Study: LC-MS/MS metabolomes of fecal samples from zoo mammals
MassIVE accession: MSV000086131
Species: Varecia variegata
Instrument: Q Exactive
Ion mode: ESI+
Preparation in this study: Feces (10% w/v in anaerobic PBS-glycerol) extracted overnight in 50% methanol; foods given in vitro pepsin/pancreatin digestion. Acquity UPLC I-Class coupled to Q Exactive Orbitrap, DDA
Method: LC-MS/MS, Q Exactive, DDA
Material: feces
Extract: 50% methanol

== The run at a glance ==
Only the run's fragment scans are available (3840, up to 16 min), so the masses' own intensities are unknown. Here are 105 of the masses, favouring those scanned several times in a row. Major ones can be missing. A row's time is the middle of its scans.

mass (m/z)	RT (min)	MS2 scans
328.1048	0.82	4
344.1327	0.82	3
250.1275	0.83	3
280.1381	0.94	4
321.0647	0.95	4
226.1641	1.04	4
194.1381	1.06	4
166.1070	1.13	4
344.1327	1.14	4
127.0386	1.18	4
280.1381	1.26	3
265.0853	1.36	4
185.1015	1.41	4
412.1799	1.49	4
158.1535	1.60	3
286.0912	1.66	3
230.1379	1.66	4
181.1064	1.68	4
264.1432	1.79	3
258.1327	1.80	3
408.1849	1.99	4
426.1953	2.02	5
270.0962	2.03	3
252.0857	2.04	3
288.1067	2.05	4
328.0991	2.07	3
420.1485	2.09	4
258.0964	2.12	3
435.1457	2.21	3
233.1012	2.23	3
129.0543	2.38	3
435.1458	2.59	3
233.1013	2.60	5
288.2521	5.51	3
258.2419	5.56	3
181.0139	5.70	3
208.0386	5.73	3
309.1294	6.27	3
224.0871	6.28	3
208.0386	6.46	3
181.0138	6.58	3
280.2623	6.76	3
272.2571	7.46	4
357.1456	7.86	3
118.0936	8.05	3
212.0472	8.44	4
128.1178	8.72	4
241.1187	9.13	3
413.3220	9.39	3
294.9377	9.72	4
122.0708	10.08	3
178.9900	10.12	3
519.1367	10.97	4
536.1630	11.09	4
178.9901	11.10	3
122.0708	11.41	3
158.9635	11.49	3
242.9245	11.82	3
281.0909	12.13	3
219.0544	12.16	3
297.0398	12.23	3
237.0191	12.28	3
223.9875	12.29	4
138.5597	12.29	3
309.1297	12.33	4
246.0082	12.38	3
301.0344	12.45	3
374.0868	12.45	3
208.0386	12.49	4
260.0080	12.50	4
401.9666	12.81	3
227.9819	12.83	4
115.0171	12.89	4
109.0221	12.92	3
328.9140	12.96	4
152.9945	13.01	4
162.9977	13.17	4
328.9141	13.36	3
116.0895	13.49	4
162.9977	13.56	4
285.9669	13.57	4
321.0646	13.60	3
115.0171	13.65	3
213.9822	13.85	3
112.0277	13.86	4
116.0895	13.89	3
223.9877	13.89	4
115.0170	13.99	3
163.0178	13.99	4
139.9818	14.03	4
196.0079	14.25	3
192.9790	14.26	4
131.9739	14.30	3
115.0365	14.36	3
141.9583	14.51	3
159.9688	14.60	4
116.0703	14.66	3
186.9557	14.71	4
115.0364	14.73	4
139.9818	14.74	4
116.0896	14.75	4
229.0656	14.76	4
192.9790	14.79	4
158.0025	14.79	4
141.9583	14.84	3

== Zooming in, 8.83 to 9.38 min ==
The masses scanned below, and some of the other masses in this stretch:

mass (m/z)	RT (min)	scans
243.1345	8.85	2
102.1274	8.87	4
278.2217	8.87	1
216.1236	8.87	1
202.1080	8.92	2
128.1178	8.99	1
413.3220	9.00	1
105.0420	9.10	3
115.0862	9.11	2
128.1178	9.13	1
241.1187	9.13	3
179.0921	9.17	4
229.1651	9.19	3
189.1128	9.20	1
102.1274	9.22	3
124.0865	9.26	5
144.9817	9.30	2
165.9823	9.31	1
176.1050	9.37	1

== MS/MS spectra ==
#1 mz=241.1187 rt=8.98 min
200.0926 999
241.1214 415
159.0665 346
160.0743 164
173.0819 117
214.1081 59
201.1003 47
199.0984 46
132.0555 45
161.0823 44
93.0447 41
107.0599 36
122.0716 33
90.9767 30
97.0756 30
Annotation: Tentative composition C12H13N6+. (p = 0.80).
Assigned peaks: 93.0447 = C5H5N2+; 132.0555 = C7H6N3+; 159.0665 = C8H7N4+; 160.0743 = C8H8N4+•; 161.0823 = C8H9N4+; 173.0819 = C9H9N4+; 199.0984 = C11H11N4+; 200.0926 = C10H10N5+; 214.1081 = C11H12N5+; 241.1214 = C12H13N6+ (precursor)

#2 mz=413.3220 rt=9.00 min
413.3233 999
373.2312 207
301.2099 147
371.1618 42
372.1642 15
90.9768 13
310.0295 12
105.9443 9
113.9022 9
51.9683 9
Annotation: Tentative composition C22H46NaO5+. Another ion of the same compound would help confirm this.

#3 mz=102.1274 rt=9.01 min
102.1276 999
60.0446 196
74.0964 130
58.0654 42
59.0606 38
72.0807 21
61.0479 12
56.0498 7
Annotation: Ion formula C6H16N+; adduct and structure open.

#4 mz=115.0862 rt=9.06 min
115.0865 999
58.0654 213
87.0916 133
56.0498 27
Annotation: Tentatively 1,3-Dimethyl-2-imidazolidinone, CN1CCN(C)C1=O (C5H10N2O, [M+H]+). (p = 0.68).
Assigned peaks: 56.0498 = C3H6N+; 58.0654 = C3H8N+; 87.0916 = C4H11N2+; 115.0865 = C5H11N2O+ (precursor)
Structure candidates for C5H10N2O [M+H]+, most likely first: 1,3-Dimethyl-2-imidazolidinone, CN1CCN(C)C1=O (0.68); 1-methylpiperazin-2-one, CN1CCNCC1=O (0.07); none of these (0.25)

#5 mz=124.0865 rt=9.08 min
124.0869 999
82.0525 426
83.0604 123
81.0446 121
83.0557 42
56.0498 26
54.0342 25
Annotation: C6H10N3+; most likely C6H9N3 as [M+H]+. No structure assigned. (p = 0.84).
Assigned peaks: 54.0342 = C3H4N+; 56.0498 = C3H6N+; 81.0446 = C4H5N2+; 83.0604 = C4H7N2+; 124.0869 = C6H10N3+ (precursor)

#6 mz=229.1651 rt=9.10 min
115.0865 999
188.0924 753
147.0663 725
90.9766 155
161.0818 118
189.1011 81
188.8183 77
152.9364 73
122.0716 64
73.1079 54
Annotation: Ion formula C10H21N4O2+; adduct and structure open. A better scan would help confirm this. Much of the strong signal is not assigned to this ion.

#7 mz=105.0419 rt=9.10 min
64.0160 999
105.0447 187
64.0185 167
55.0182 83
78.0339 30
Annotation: Tentative composition C4H6N2Na+. A better scan would help confirm this. (p = 0.86).
Assigned peaks: 64.0160 = C2H3NNa+; 64.0185 = C4H2N+

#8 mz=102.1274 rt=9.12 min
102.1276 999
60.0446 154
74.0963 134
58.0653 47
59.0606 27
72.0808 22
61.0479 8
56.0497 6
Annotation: Ion formula C6H16N+; adduct and structure open. (p = 0.99).
Assigned peaks: 58.0653 = C3H8N+; 72.0808 = C4H10N+; 74.0963 = C4H12N+; 102.1276 = C6H16N+ (precursor)

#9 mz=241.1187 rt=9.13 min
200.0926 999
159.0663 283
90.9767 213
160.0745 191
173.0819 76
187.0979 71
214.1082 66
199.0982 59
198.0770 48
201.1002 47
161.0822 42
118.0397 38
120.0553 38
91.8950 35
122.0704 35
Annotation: Tentative composition C12H13N6+. (p = 0.80).
Assigned peaks: 159.0663 = C8H7N4+; 160.0745 = C8H8N4+•; 161.0822 = C8H9N4+; 173.0819 = C9H9N4+; 187.0979 = C10H11N4+; 198.0770 = C10H8N5+; 199.0982 = C11H11N4+; 200.0926 = C10H10N5+; 214.1082 = C11H12N5+

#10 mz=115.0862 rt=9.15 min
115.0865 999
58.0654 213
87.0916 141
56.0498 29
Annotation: Tentatively 1,3-Dimethyl-2-imidazolidinone, CN1CCN(C)C1=O (C5H10N2O, [M+H]+). (p = 0.68).
Assigned peaks: 56.0498 = C3H6N+; 58.0654 = C3H8N+; 87.0916 = C4H11N2+; 115.0865 = C5H11N2O+ (precursor)
Structure candidates for C5H10N2O [M+H]+, most likely first: 1,3-Dimethyl-2-imidazolidinone, CN1CCN(C)C1=O (0.68); 1-methylpiperazin-2-one, CN1CCNCC1=O (0.07); none of these (0.25)

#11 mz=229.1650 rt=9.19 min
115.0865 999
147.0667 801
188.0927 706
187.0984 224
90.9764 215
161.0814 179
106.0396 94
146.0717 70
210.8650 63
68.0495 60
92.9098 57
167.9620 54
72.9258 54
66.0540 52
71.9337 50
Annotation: Ion formula C10H21N4O2+; adduct and structure open. A better scan would help confirm this. Much of the strong signal is not assigned to this ion.

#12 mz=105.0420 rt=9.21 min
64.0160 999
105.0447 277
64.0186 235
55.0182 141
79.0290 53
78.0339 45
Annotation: Tentative composition C4H6N2Na+. A better scan would help confirm this. (p = 0.86).
Assigned peaks: 64.0160 = C2H3NNa+; 64.0186 = C4H2N+

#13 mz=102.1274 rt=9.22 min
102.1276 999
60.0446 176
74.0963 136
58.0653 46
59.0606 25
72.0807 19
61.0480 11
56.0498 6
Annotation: Ion formula C6H16N+; adduct and structure open. (p = 0.99). Class: Organonitrogen compounds.
Assigned peaks: 58.0653 = C3H8N+; 72.0807 = C4H10N+; 74.0963 = C4H12N+; 102.1276 = C6H16N+ (precursor)

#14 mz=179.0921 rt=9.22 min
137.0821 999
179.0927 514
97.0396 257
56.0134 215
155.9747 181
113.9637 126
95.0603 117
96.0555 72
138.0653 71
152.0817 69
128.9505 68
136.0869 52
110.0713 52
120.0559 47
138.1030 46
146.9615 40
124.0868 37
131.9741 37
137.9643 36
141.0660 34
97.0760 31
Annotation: Tentative composition C8H11N4O+. (p = 0.80).
Assigned peaks: 56.0134 = C2H2NO+; 95.0603 = C5H7N2+; 96.0555 = C4H6N3+; 97.0396 = C4H5N2O+; 110.0713 = C5H8N3+; 120.0559 = C6H6N3+; 136.0869 = C7H10N3+; 137.0821 = C6H9N4+; 138.0653 = C6H8N3O+; 152.0817 = C7H10N3O+; 179.0927 = C8H11N4O+ (precursor)

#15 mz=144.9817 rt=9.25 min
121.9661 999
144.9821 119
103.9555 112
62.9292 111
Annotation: Likely inorganic or metal-containing ion. (p = 0.80)

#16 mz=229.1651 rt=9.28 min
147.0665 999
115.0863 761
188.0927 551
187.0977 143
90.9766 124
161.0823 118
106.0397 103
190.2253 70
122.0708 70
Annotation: Ion formula C10H21N4O2+; adduct and structure open. A better scan would help confirm this. Much of the strong signal is not assigned to this ion.

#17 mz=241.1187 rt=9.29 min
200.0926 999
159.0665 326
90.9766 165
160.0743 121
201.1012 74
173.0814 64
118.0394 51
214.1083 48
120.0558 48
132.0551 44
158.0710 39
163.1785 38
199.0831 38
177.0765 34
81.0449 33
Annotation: Tentative composition C12H13N6+. (p = 0.80).
Assigned peaks: 118.0394 = C6H4N3+; 120.0558 = C6H6N3+; 132.0551 = C7H6N3+; 159.0665 = C8H7N4+; 160.0743 = C8H8N4+•; 173.0814 = C9H9N4+; 200.0926 = C10H10N5+; 214.1083 = C11H12N5+

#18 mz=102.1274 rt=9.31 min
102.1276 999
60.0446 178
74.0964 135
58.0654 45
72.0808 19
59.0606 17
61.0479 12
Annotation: Ion formula C6H16N+; adduct and structure open. (p = 0.99).
Assigned peaks: 58.0654 = C3H8N+; 72.0808 = C4H10N+; 74.0964 = C4H12N+; 102.1276 = C6H16N+ (precursor)

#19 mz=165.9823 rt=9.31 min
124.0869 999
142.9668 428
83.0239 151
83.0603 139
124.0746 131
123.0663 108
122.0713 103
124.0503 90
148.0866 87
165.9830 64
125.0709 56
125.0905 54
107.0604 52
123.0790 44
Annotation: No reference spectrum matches. No formula scored well.

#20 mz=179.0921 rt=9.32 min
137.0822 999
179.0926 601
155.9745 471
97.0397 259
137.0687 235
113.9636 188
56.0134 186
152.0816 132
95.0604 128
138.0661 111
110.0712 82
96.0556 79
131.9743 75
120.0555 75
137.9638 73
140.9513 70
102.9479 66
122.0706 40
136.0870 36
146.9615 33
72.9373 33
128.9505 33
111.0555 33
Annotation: Tentative composition C8H11N4O+. (p = 0.80).
Assigned peaks: 56.0134 = C2H2NO+; 95.0604 = C5H7N2+; 96.0556 = C4H6N3+; 97.0397 = C4H5N2O+; 110.0712 = C5H8N3+; 120.0555 = C6H6N3+; 137.0822 = C6H9N4+; 138.0661 = C6H8N3O+; 152.0816 = C7H10N3O+; 179.0926 = C8H11N4O+ (precursor)

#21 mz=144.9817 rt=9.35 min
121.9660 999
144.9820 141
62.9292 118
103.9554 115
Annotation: Likely inorganic or metal-containing ion. (p = 0.80)

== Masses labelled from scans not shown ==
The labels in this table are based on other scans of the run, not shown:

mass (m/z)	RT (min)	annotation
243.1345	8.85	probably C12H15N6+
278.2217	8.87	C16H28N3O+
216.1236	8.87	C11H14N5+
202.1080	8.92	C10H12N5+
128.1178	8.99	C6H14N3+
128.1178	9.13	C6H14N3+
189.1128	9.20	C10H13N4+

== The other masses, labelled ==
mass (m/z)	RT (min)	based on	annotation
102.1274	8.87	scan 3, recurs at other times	probably C6H16N+ (perhaps background, or a peak's tail)
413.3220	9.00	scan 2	tentatively C22H46NaO5+
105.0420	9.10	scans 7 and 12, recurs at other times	tentatively C4H6N2Na+ (perhaps background, or a peak's tail)
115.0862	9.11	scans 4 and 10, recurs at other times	tentatively 1,3-Dimethyl-2-imidazolidinone, C5H10N2O [M+H]+ (perhaps background, or a peak's tail)
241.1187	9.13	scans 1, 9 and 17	tentatively C12H13N6+
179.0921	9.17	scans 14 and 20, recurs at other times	tentatively C8H11N4O+ (perhaps background, or a peak's tail)
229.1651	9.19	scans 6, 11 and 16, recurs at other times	probably C10H21N4O2+ (the spectrum may be mixed) (perhaps background, or a peak's tail)
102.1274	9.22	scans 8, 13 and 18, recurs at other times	C6H16N+ (perhaps background, or a peak's tail)
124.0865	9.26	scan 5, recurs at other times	probably C6H9N3 [M+H]+ (perhaps background, or a peak's tail)
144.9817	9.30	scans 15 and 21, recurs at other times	probably an inorganic or metal-containing ion (perhaps background, or a peak's tail)
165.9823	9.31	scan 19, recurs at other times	no label (perhaps background, or a peak's tail)
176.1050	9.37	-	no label